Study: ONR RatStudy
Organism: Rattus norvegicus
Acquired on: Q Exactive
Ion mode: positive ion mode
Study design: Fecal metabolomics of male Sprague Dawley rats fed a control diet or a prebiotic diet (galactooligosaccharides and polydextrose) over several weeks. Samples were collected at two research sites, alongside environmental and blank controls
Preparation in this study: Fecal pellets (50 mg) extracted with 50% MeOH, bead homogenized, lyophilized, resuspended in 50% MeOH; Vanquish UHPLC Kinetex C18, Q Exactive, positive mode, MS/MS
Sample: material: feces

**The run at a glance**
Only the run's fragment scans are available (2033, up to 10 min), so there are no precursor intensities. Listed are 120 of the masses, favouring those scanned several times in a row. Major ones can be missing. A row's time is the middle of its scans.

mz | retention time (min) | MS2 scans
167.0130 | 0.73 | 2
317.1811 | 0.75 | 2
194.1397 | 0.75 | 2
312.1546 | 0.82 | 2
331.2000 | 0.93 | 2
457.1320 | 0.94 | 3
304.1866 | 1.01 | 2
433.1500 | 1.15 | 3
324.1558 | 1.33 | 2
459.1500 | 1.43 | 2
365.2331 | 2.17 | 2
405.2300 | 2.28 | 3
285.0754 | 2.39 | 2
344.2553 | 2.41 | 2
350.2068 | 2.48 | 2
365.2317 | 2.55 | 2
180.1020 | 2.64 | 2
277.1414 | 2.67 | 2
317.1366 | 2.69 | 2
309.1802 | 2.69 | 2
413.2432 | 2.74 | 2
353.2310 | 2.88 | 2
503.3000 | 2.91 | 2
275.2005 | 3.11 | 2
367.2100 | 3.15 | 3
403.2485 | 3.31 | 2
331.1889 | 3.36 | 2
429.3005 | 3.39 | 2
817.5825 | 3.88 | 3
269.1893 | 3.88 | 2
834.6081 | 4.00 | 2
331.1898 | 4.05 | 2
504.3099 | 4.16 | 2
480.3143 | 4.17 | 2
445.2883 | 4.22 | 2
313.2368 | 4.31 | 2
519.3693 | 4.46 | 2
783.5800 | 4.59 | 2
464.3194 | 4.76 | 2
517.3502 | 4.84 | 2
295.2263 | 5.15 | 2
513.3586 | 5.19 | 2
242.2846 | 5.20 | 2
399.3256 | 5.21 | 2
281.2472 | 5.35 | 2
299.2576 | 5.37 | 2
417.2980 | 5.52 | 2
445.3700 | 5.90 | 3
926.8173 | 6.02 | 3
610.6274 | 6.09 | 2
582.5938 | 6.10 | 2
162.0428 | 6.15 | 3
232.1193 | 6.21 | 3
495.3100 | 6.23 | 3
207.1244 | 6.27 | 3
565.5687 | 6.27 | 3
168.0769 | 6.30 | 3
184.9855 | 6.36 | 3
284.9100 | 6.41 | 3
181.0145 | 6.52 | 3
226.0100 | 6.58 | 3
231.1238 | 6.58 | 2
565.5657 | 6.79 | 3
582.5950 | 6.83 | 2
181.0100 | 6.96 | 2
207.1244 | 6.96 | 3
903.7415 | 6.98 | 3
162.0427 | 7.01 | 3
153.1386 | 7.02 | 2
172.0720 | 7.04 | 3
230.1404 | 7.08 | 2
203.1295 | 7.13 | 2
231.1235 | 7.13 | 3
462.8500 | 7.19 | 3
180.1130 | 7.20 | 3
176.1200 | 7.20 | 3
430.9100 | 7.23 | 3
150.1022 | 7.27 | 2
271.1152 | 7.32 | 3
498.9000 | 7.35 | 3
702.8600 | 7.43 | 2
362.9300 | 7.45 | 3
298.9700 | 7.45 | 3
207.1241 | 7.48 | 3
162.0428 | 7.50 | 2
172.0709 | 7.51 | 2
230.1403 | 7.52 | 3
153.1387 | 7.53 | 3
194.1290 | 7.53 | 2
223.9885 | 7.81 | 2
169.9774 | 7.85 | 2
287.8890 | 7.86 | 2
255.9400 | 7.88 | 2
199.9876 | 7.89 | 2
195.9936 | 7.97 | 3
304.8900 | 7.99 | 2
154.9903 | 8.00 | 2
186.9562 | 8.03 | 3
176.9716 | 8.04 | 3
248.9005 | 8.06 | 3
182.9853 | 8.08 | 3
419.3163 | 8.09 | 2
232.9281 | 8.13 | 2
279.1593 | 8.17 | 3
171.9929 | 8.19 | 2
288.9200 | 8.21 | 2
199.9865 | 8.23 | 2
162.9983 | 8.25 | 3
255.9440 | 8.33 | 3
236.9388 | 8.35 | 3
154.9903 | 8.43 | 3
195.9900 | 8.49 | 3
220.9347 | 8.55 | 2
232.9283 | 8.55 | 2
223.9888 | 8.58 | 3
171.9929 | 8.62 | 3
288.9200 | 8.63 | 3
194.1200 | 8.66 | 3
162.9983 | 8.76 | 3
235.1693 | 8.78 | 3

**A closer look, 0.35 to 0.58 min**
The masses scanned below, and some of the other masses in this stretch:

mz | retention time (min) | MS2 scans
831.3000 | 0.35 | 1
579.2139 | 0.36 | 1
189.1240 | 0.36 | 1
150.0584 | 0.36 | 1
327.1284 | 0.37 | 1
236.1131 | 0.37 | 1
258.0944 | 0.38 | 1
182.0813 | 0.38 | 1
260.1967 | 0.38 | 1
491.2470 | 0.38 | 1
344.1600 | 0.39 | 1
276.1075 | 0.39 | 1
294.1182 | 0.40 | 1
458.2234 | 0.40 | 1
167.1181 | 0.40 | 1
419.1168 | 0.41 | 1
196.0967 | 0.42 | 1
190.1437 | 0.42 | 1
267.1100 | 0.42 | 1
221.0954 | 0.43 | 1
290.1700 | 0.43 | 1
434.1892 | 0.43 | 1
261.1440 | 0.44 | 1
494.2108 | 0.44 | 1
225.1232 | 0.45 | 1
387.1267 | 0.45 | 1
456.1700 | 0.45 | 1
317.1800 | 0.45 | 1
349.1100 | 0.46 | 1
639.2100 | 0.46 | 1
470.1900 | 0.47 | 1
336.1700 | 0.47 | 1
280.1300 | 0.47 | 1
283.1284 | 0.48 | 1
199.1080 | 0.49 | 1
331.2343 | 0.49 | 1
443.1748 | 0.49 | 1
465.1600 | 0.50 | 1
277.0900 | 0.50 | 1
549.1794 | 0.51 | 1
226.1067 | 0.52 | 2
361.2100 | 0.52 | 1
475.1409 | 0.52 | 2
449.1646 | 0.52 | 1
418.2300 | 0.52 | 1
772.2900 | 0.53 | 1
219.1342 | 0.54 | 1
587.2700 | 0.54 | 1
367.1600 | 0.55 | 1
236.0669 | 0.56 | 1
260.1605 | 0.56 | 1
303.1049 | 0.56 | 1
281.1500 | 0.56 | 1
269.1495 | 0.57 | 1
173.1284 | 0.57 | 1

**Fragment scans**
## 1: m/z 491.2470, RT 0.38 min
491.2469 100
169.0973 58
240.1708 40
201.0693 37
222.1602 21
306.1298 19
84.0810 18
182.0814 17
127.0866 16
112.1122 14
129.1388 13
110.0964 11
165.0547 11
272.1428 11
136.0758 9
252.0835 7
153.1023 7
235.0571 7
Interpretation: Fragments with one fitting formula: 129.1388 C7H17N2+, 112.1122 C7H14N+, 110.0964 C7H12N+, 84.0810 C5H10N+. Commonly read as 84.0810 (lysine or pipecolate immonium), though other structures fit.

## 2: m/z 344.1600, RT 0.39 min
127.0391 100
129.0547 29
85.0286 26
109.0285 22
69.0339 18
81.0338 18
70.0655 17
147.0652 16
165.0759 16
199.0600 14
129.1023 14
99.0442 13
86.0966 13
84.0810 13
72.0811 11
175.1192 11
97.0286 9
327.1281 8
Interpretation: Fragments with one fitting formula: 86.0966 C5H12N+, 85.0286 C4H5O2+, 84.0810 C5H10N+, 81.0338 C5H5O+, 72.0811 C4H10N+, 70.0655 C4H8N+, 69.0339 C4H5O+. Commonly read as 70.0655 (proline immonium), though other structures fit. Ranked ion formulas (unconfirmed): C18H22N3O4+, score 0.50.

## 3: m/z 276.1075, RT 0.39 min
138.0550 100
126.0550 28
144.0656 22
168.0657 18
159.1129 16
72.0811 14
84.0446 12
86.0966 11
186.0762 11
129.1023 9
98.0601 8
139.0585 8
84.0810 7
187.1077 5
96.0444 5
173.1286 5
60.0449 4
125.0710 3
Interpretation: [M+H-H2O]+ of C11H19NO8; best candidate, uncertain: N-Acetylmuramic Acid, CC(=O)NC1C(O)OC(CO)C(O)C1OC(C)C(=O)O. Confidence 0.70. Likely class: Organooxygen compounds.
Assigned peaks: 60.0449 = C2H6NO+ | 72.0811 = C4H10N+ | 84.0446 = C4H6NO+ | 84.0810 = C5H10N+ | 86.0966 = C5H12N+ | 96.0444 = C5H6NO+ | 98.0601 = C5H8NO+ | 126.0550 = C6H8NO2+ | 138.0550 = C7H8NO2+ | 144.0656 = C6H10NO3+ | 168.0657 = C8H10NO3+ | 186.0762 = C8H12NO4+ (loss of C3H6O3)
Possible structures (probability): N-Acetylmuramic Acid, CC(=O)NC1C(O)OC(CO)C(O)C1OC(C)C(=O)O as [M+H-H2O]+ 70% | CC(O)=NC1C2OCC(O2)C(O)C1OC(C)C(=O)O as [M+H]+ 17% | none of these 13%

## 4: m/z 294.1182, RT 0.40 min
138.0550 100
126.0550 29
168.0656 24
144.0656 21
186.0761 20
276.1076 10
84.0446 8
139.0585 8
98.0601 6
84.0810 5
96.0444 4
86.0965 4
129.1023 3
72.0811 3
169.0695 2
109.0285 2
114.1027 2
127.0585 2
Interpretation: Elutes with scan 3, and together they fit one molecule, C11H19NO8, as [M+H-H2O]+ there and [M+H]+ here. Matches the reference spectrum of N-Acetylmuramic Acid. Formula C11H19NO8, ion [M+H]+, structure CC(=O)NC1C(O)OC(CO)C(O)C1OC(C)C(=O)O.
Assigned peaks: 84.0446 = C4H6NO+ | 96.0444 = C5H6NO+ | 98.0601 = C5H8NO+ | 109.0285 = C6H5O2+ | 126.0550 = C6H8NO2+ | 138.0550 = C7H8NO2+ | 144.0656 = C6H10NO3+ | 168.0656 = C8H10NO3+ | 186.0761 = C8H12NO4+ | 276.1076 = C11H18NO7+ (loss of H2O)

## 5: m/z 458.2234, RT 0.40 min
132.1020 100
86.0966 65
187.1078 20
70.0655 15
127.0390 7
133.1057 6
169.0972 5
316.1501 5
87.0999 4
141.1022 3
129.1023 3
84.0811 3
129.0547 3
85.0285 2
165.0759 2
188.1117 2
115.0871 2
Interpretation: Fragments with one fitting formula: 86.0966 C5H12N+, 70.0655 C4H8N+. Commonly read as 86.0966 (leucine or isoleucine immonium), 70.0655 (proline immonium), though other structures fit.

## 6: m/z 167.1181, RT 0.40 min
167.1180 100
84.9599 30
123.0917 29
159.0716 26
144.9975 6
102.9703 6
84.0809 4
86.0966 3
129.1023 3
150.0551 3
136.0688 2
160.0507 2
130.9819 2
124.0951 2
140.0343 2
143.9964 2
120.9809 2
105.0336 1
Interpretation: Ion formula probably C9H15N2O+.

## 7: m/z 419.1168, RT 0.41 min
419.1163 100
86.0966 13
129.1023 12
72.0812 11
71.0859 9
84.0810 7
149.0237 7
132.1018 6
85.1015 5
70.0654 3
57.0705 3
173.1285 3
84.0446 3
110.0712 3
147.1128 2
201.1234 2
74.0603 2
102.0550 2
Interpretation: Fragments with one fitting formula: 147.1128 C6H15N2O2+, 110.0712 C5H8N3+, 102.0550 C4H8NO2+, 86.0966 C5H12N+, 85.1015 C6H13+, 84.0810 C5H10N+, 84.0446 C4H6NO+, 74.0603 C3H8NO+, 72.0812 C4H10N+, 71.0859 C5H11+, 70.0654 C4H8N+, 57.0705 C4H9+. Commonly read as 110.0712 (histidine immonium), 86.0966 (leucine or isoleucine immonium), 84.0810 (lysine or pipecolate immonium), though other structures fit. Ranked ion formulas (unconfirmed): C22H19N4O3S+, score 0.12.

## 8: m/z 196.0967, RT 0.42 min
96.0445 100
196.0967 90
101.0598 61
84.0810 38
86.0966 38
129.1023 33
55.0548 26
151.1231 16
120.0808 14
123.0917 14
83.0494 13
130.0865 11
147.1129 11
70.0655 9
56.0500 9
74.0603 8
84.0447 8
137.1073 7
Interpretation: Ion formula probably C10H14NO3+. Confidence 0.78.
Assigned peaks: 55.0548 = C4H7+ | 56.0500 = C3H6N+ | 70.0655 = C4H8N+ | 74.0603 = C3H8NO+ | 83.0494 = C5H7O+ | 84.0447 = C4H6NO+ | 84.0810 = C5H10N+ | 96.0445 = C5H6NO+ | 101.0598 = C5H9O2+ (loss of C5H5NO) | 120.0808 = C8H10N+ (loss of C2H4O3) | 130.0865 = C6H12NO2+ (loss of C4H2O) | 196.0967 = C10H14NO3+ (precursor)
Possible structures for C10H14NO3 [M]+ (probability): O=C(O)CCCC[n+]1cccc(O)c1 (in silico) 15% | none of these 85%

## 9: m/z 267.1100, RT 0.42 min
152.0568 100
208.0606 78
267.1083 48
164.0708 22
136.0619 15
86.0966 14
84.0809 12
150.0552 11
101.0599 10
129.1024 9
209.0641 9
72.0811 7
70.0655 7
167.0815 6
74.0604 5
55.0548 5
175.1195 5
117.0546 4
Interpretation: Ion formula probably C11H15N4O4+. The call may need more than this one scan. Confidence 0.58.
Assigned peaks: 55.0548 = C4H7+ | 70.0655 = C4H8N+ | 72.0811 = C4H10N+ | 74.0604 = C3H8NO+ | 84.0809 = C5H10N+ | 86.0966 = C5H12N+ | 101.0599 = C5H9O2+ | 117.0546 = C5H9O3+ | 150.0552 = C8H8NO2+ | 164.0708 = C9H10NO2+ | 167.0815 = C8H11N2O2+ | 208.0606 = C10H10NO4+ (loss of CH5N3) | 267.1083 = C11H15N4O4+ (precursor)
Possible structures for C11H14N4O4 [M+H]+ (probability): O=C1CCC(C(=O)NC(Cc2cnc[nH]2)C(=O)O)N1 34% | none of these 66%

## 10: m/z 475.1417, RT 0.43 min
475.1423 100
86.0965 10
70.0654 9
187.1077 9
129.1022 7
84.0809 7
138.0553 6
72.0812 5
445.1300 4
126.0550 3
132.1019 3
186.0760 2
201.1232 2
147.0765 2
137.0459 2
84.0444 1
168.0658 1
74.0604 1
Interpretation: Losses from the precursor: CH2O to 445.1300. Fragments with one fitting formula: 147.0765 C5H11N2O3+, 138.0553 C7H8NO2+, 86.0965 C5H12N+, 84.0809 C5H10N+, 84.0444 C4H6NO+, 74.0604 C3H8NO+, 72.0812 C4H10N+, 70.0654 C4H8N+. Commonly read as 86.0965 (leucine or isoleucine immonium), 84.0809 (lysine or pipecolate immonium), 70.0654 (proline immonium), though other structures fit. Ranked ion formulas (unconfirmed): C15H27N2O15+, score 0.14; C16H23N6O11+, score 0.13.

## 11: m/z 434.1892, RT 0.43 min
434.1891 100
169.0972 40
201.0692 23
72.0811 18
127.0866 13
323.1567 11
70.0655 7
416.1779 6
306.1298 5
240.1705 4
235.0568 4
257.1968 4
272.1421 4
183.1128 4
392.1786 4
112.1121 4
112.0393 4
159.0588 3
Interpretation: C17H32N5O4S2+; most likely C17H31N5O4S2 as [M+H]+. No structure assigned. Confidence 0.87.
Assigned peaks: 70.0655 = C4H8N+ | 72.0811 = C4H10N+ | 112.0393 = C5H6NO2+ | 112.1121 = C7H14N+ | 127.0866 = C6H11N2O+ | 159.0588 = C6H11N2OS+ | 169.0972 = C8H13N2O2+ | 183.1128 = C9H15N2O2+ | 240.1705 = C12H22N3O2+ | 257.1968 = C12H25N4O2+ | 272.1421 = C12H22N3O2S+ | 306.1298 = C12H24N3O2S2+ | 323.1567 = C12H27N4O2S2+ | 392.1786 = C15H30N5O3S2+ (loss of C2H2O) | 416.1779 = C17H30N5O3S2+ (loss of H2O) | 434.1891 = C17H32N5O4S2+ (precursor)

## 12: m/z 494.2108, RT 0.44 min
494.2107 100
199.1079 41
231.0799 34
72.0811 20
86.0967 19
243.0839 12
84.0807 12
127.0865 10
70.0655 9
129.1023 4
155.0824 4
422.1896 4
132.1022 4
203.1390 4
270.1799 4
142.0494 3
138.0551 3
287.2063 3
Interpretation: Fragments with one fitting formula: 142.0494 C6H8NO3+, 132.1022 C6H14NO2+, 86.0967 C5H12N+, 84.0807 C5H10N+, 72.0811 C4H10N+, 70.0655 C4H8N+. Commonly read as 86.0967 (leucine or isoleucine immonium), 84.0807 (lysine or pipecolate immonium), 70.0655 (proline immonium), though other structures fit.

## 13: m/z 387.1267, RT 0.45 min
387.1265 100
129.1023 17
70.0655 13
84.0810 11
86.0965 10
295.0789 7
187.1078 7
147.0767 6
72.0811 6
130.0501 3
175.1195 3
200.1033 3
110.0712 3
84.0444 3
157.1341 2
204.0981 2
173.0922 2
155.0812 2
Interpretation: Fragments with one fitting formula: 173.0922 C7H13N2O3+, 157.1341 C8H17N2O+, 147.0767 C5H11N2O3+, 130.0501 C5H8NO3+, 110.0712 C5H8N3+, 86.0965 C5H12N+, 84.0810 C5H10N+, 84.0444 C4H6NO+, 72.0811 C4H10N+, 70.0655 C4H8N+. Commonly read as 110.0712 (histidine immonium), 86.0965 (leucine or isoleucine immonium), 84.0810 (lysine or pipecolate immonium), though other structures fit. Ranked ion formulas (unconfirmed): C13H19N6O8+, score 0.10.

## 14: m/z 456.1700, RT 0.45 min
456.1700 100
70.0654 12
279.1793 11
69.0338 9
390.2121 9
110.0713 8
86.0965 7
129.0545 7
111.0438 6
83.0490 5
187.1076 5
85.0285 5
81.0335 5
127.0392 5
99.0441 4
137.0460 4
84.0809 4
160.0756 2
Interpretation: Comes out with scan 11, and the two masses fit one molecule, C17H31N5O4S2, as [M+H]+ there and [M+Na]+ here. So this ion is probably C17H31N5NaO4S2+.
Assigned peaks: 69.0338 = C4H5O+ | 70.0654 = C4H8N+ | 81.0335 = C5H5O+ | 83.0490 = C5H7O+ | 84.0809 = C5H10N+ | 85.0285 = C4H5O2+ | 86.0965 = C5H12N+ | 99.0441 = C5H7O2+ | 110.0713 = C5H8N3+ | 111.0438 = C6H7O2+ | 127.0392 = C6H7O3+ | 129.0545 = C6H9O3+ | 160.0756 = C10H10NO+ | 187.1076 = C8H15N2O3+ | 279.1793 = C12H24N4NaO2+ | 390.2121 = C17H29N5NaO4+ (loss of H2S2) | 456.1700 = C17H31N5NaO4S2+ (precursor)

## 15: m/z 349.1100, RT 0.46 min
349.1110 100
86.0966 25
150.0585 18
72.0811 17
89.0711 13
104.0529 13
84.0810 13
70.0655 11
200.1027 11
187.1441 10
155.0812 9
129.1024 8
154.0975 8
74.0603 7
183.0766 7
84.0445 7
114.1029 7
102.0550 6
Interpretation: Fragments with one fitting formula: 154.0975 C7H12N3O+, 102.0550 C4H8NO2+, 89.0711 C3H9N2O+, 86.0966 C5H12N+, 84.0810 C5H10N+, 84.0445 C4H6NO+, 74.0603 C3H8NO+, 72.0811 C4H10N+, 70.0655 C4H8N+. Commonly read as 86.0966 (leucine or isoleucine immonium), 84.0810 (lysine or pipecolate immonium), 84.0445 (glutamate or glutamine fragment), though other structures fit.

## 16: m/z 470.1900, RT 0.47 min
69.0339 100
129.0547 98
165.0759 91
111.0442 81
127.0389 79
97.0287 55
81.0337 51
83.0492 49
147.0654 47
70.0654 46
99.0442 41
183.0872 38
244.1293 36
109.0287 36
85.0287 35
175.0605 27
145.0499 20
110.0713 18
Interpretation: Fragments with one fitting formula: 109.0287 C6H5O2+, 97.0287 C5H5O2+, 85.0287 C4H5O2+, 81.0337 C5H5O+, 70.0654 C4H8N+, 69.0339 C4H5O+. Commonly read as 70.0654 (proline immonium), though other structures fit.

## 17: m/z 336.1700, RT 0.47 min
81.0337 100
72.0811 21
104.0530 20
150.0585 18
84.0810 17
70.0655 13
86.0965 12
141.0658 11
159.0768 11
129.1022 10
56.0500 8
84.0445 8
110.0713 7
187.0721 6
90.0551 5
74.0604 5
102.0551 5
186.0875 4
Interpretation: Fragments with one fitting formula: 141.0658 C6H9N2O2+, 90.0551 C3H8NO2+, 86.0965 C5H12N+, 84.0810 C5H10N+, 84.0445 C4H6NO+, 81.0337 C5H5O+, 72.0811 C4H10N+, 70.0655 C4H8N+, 56.0500 C3H6N+. Commonly read as 84.0810 (lysine or pipecolate immonium), though other structures fit. Ranked ion formulas (unconfirmed): C12H26N5O4S+, score 0.21.

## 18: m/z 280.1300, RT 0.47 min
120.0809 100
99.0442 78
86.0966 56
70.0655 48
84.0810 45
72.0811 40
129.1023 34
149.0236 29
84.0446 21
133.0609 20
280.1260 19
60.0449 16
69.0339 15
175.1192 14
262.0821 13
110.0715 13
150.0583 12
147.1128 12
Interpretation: Ranked ion formulas (unconfirmed): C13H18N3O4+, score 0.81; C11H23NO5P+, score 0.16. Top candidate: [M+H]+ of C13H17N3O4. If C13H18N3O4+: assigned ions: 149.0236 C8H5O3+, 133.0609 C4H9N2O3+, 129.1023 C6H13N2O+, 120.0809 C8H10N+, 110.0715 C5H8N3+, 99.0442 C5H7O2+, 86.0966 C5H12N+, 84.0810 C5H10N+, 84.0446 C4H6NO+, 72.0811 C4H10N+, 70.0655 C4H8N+, 69.0339 C4H5O+, 60.0449 C2H6NO+.

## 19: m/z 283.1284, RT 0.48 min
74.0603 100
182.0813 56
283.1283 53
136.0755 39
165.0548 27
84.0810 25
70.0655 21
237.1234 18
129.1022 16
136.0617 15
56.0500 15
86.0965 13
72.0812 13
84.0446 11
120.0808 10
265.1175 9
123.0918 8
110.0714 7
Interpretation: [M+H]+ of C13H18N2O5; probably Thr-Tyr, CC(O)C(N)C(=O)NC(Cc1ccc(O)cc1)C(=O)O or a near isomer. Confidence 0.74. Likely class: Carboxylic acids and derivatives.
Assigned peaks: 56.0500 = C3H6N+ | 70.0655 = C4H8N+ | 72.0812 = C4H10N+ | 74.0603 = C3H8NO+ | 84.0446 = C4H6NO+ | 84.0810 = C5H10N+ | 86.0965 = C5H12N+ | 120.0808 = C8H10N+ | 123.0918 = C7H11N2+ | 129.1022 = C6H13N2O+ | 136.0755 = C8H10NO+ | 165.0548 = C9H9O3+ | 182.0813 = C9H12NO3+ | 237.1234 = C12H17N2O3+ (loss of CH2O2) | 265.1175 = C13H17N2O4+ (loss of H2O) | 283.1283 = C13H19N2O5+ (precursor)

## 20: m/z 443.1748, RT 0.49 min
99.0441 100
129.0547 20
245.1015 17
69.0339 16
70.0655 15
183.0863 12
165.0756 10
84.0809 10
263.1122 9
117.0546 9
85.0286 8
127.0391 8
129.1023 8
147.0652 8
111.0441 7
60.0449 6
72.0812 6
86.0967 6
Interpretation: C18H27N4O9+; most likely C18H26N4O9 as [M+H]+. No structure assigned. This scan alone may not settle the call. Confidence 0.72.
Assigned peaks: 60.0449 = C2H6NO+ | 69.0339 = C4H5O+ | 70.0655 = C4H8N+ | 72.0812 = C4H10N+ | 84.0809 = C5H10N+ | 85.0286 = C4H5O2+ | 86.0967 = C5H12N+ | 99.0441 = C5H7O2+ | 111.0441 = C6H7O2+ | 117.0546 = C5H9O3+ | 127.0391 = C6H7O3+ | 129.0547 = C6H9O3+ | 129.1023 = C6H13N2O+ | 147.0652 = C6H11O4+ | 165.0756 = C6H13O5+ | 183.0863 = C6H15O6+ | 245.1015 = C11H17O6+ | 263.1122 = C11H19O7+
Possible structures for C18H26N4O9 [M+H]+ (probability): NC(CO)C(=O)NC(CO)C(=O)NC(CO)C(=O)NC(Cc1ccc(O)cc1)C(=O)O (in silico) 15% | none of these 85%

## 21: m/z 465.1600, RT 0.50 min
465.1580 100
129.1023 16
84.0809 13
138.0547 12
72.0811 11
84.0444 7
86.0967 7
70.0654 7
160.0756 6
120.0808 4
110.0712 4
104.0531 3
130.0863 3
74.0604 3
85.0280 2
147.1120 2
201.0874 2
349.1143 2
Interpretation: Appears at about the same time as scan 20, and the two masses fit one molecule, C18H26N4O9, as [M+H]+ there and [M+Na]+ here. That would make the ion C18H26N4NaO9+.
Assigned peaks: 70.0654 = C4H8N+ | 72.0811 = C4H10N+ | 74.0604 = C3H8NO+ | 84.0444 = C4H6NO+ | 84.0809 = C5H10N+ | 85.0280 = C4H5O2+ | 86.0967 = C5H12N+ | 110.0712 = C5H8N3+ | 120.0808 = C8H10N+ | 129.1023 = C6H13N2O+ | 130.0863 = C6H12NO2+ | 138.0547 = C7H8NO2+ | 147.1120 = C6H15N2O2+ | 160.0756 = C10H10NO+ | 201.0874 = C8H13N2O4+ | 349.1143 = C15H17N4O6+ | 465.1580 = C18H26N4NaO9+ (precursor)

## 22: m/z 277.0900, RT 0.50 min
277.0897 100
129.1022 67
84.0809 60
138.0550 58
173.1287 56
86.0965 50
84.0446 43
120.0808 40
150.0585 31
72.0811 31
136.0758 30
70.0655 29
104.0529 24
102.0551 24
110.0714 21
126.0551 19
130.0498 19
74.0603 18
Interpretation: Fragments with one fitting formula: 130.0498 C5H8NO3+, 102.0551 C4H8NO2+, 86.0965 C5H12N+, 84.0809 C5H10N+, 84.0446 C4H6NO+, 74.0603 C3H8NO+, 72.0811 C4H10N+, 70.0655 C4H8N+. Commonly read as 86.0965 (leucine or isoleucine immonium), 84.0809 (lysine or pipecolate immonium), 84.0446 (glutamate or glutamine fragment), though other structures fit.

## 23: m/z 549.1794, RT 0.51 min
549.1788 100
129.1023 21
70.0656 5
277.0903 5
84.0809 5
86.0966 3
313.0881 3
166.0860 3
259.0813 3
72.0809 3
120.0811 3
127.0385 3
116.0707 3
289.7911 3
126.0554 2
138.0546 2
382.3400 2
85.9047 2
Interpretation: Fragments with one fitting formula: 126.0554 C6H8NO2+, 120.0811 C8H10N+, 116.0707 C5H10NO2+, 86.0966 C5H12N+, 84.0809 C5H10N+, 72.0809 C4H10N+, 70.0656 C4H8N+. Commonly read as 86.0966 (leucine or isoleucine immonium), 84.0809 (lysine or pipecolate immonium), 70.0656 (proline immonium), though other structures fit.

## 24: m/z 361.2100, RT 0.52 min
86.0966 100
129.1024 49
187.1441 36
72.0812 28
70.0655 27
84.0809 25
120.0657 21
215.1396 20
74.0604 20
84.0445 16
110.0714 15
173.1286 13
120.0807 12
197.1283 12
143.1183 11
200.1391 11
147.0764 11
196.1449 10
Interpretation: Tentatively Leu-Gln-Thr, CC(C)CC(N)C(=O)NC(CCC(N)=O)C(=O)NC(C(=O)O)C(C)O or a related isomer (C15H28N4O6, [M+H]+). Confidence 0.52.
Assigned peaks: 70.0655 = C4H8N+ | 72.0812 = C4H10N+ | 74.0604 = C3H8NO+ | 84.0445 = C4H6NO+ | 84.0809 = C5H10N+ | 86.0966 = C5H12N+ | 110.0714 = C5H8N3+ | 120.0657 = C4H10NO3+ | 120.0807 = C8H10N+ | 129.1024 = C6H13N2O+ | 143.1183 = C7H15N2O+ | 147.0764 = C5H11N2O3+ | 173.1286 = C8H17N2O2+ | 187.1441 = C9H19N2O2+ | 196.1449 = C10H18N3O+ | 197.1283 = C10H17N2O2+ | 200.1391 = C9H18N3O2+ | 215.1396 = C10H19N2O3+
Possible structures for C15H28N4O6 [M+H]+ (probability): Leu-Gln-Thr, CC(C)CC(N)C(=O)NC(CCC(N)=O)C(=O)NC(C(=O)O)C(C)O 33% | Leu-Thr-Gln, CC(C)CC(N)C(=O)NC(C(=O)NC(CCC(N)=O)C(=O)O)C(C)O 5% | Ile-Gln-Thr, CCC(C)C(N)C(=O)NC(CCC(N)=O)C(=O)NC(C(=O)O)C(C)O 5% | none of these 57%

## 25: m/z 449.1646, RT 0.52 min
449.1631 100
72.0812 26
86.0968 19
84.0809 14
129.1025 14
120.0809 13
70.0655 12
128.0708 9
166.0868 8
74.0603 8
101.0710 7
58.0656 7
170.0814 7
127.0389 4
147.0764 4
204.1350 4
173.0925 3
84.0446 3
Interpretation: Fragments with one fitting formula: 147.0764 C5H11N2O3+, 129.1025 C6H13N2O+, 120.0809 C8H10N+, 101.0710 C4H9N2O+, 86.0968 C5H12N+, 84.0809 C5H10N+, 84.0446 C4H6NO+, 74.0603 C3H8NO+, 72.0812 C4H10N+, 70.0655 C4H8N+, 58.0656 C3H8N+. Commonly read as 120.0809 (phenylalanine immonium), 86.0968 (leucine or isoleucine immonium), 84.0809 (lysine or pipecolate immonium), though other structures fit. Ranked ion formulas (unconfirmed): C24H25N4O3S+, score 0.13.

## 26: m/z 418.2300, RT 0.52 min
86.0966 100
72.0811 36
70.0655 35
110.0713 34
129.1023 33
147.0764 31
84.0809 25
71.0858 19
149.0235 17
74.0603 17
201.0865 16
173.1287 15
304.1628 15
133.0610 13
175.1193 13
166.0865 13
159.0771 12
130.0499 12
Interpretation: Fragments with one fitting formula: 147.0764 C5H11N2O3+, 130.0499 C5H8NO3+, 110.0713 C5H8N3+, 86.0966 C5H12N+, 84.0809 C5H10N+, 74.0603 C3H8NO+, 72.0811 C4H10N+, 71.0858 C5H11+, 70.0655 C4H8N+. Commonly read as 110.0713 (histidine immonium), 86.0966 (leucine or isoleucine immonium), 84.0809 (lysine or pipecolate immonium), though other structures fit. Ranked ion formulas (unconfirmed): C17H32N5O7+, score 0.35.

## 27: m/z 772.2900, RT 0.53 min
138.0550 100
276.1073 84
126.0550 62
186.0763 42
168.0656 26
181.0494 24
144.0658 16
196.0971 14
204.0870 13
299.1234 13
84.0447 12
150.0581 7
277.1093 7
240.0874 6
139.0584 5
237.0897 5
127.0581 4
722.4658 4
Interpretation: Fragments with one fitting formula: 144.0658 C6H10NO3+, 84.0447 C4H6NO+.

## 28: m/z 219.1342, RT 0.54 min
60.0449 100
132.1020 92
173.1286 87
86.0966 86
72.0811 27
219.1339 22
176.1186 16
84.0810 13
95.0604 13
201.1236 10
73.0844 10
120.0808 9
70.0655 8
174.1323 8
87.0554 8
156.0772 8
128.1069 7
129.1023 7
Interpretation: C9H19N2O4+; most likely C9H18N2O4 as [M+H]+. No structure assigned. Confidence 0.97.
Assigned peaks: 60.0449 = C2H6NO+ | 70.0655 = C4H8N+ | 72.0811 = C4H10N+ | 84.0810 = C5H10N+ | 86.0966 = C5H12N+ | 87.0554 = C3H7N2O+ | 95.0604 = C5H7N2+ | 120.0808 = C8H10N+ | 128.1069 = C7H14NO+ (loss of C2H5NO3) | 129.1023 = C6H13N2O+ (loss of C3H6O3) | 132.1020 = C6H14NO2+ (loss of C3H5NO2) | 173.1286 = C8H17N2O2+ (loss of CH2O2) | 201.1236 = C9H17N2O3+ (loss of H2O) | 219.1339 = C9H19N2O4+ (precursor)

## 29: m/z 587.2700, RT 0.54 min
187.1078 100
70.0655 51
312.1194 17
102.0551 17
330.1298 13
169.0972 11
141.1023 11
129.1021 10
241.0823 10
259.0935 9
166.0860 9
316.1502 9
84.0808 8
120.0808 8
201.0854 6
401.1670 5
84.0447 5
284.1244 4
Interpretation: Fragments with one fitting formula: 120.0808 C8H10N+, 102.0551 C4H8NO2+, 84.0808 C5H10N+, 70.0655 C4H8N+. Commonly read as 70.0655 (proline immonium), though other structures fit.

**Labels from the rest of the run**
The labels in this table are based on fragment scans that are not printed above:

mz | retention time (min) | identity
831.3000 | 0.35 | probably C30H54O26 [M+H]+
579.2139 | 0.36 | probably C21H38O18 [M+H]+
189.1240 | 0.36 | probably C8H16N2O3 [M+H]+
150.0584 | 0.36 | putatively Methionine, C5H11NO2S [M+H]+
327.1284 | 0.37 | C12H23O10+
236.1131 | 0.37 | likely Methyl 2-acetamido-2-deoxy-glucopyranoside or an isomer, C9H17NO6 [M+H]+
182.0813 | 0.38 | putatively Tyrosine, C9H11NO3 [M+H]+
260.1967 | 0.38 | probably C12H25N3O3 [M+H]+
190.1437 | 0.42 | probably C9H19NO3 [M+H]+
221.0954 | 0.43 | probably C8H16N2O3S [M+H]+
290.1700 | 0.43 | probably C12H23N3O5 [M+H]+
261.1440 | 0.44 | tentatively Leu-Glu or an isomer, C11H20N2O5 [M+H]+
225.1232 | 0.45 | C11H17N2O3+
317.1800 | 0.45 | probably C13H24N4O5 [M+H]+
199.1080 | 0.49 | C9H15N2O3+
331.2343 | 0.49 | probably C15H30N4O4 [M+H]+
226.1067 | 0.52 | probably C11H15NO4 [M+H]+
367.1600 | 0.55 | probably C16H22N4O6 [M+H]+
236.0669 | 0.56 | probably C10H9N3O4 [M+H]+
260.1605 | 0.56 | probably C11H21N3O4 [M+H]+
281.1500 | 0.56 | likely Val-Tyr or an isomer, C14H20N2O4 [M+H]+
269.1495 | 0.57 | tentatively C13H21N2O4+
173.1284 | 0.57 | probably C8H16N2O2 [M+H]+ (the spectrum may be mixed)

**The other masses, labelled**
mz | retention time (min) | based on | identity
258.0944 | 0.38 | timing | probably [M+Na]+ of the molecule that gives 236.1131 (likely Methyl 2-acetamido-2-deoxy-glucopyranoside or an isomer)
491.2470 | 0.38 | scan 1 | not assigned
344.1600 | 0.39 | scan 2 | not assigned
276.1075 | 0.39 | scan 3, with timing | probably [M+H-H2O]+ of the molecule that gives 294.1182 (putatively N-Acetylmuramic Acid)
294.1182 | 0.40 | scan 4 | putatively N-Acetylmuramic Acid, C11H19NO8 [M+H]+
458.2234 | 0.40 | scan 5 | not assigned
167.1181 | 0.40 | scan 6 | tentatively C9H15N2O+
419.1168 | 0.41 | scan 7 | not assigned
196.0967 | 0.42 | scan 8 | tentatively C10H14NO3+
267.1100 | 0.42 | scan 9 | tentatively C11H15N4O4+
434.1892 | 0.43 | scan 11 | probably C17H31N5O4S2 [M+H]+
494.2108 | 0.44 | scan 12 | not assigned
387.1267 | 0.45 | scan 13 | not assigned
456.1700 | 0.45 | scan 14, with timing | probably [M+Na]+ of the molecule that gives 434.1892 (C17H31N5O4S2)
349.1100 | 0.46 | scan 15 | not assigned
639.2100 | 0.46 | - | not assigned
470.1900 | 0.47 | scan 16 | not assigned
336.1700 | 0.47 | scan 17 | not assigned
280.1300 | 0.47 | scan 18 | not assigned
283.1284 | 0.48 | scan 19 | likely Thr-Tyr or an isomer, C13H18N2O5 [M+H]+
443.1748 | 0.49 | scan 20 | probably C18H26N4O9 [M+H]+
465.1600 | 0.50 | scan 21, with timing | probably [M+Na]+ of the molecule that gives 443.1748 (C18H26N4O9)
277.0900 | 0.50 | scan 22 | not assigned
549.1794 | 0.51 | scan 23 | not assigned
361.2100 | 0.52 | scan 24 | tentatively Leu-Gln-Thr or an isomer, C15H28N4O6 [M+H]+
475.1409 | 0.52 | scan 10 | not assigned
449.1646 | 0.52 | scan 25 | not assigned
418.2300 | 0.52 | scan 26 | not assigned
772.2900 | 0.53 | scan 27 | not assigned
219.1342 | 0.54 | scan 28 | probably C9H18N2O4 [M+H]+
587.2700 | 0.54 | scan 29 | not assigned
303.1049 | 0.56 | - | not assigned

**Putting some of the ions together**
- At 0.37 min, 2 masses probably come from one molecule, likely Methyl 2-acetamido-2-deoxy-glucopyranoside or an isomer (C9H17NO6): 236.1131 [M+H]+ and 258.0944 [M+Na]+.
- At 0.40 min, 2 masses probably come from one molecule, putatively N-Acetylmuramic Acid (C11H19NO8): 294.1182 [M+H]+ and 276.1075 [M+H-H2O]+.
- At 0.43 min, 2 masses probably come from one molecule, C17H31N5O4S2: 434.1892 [M+H]+ and 456.1700 [M+Na]+.
- At 0.49 min, 2 masses probably come from one molecule, C18H26N4O9: 443.1748 [M+H]+ and 465.1600 [M+Na]+.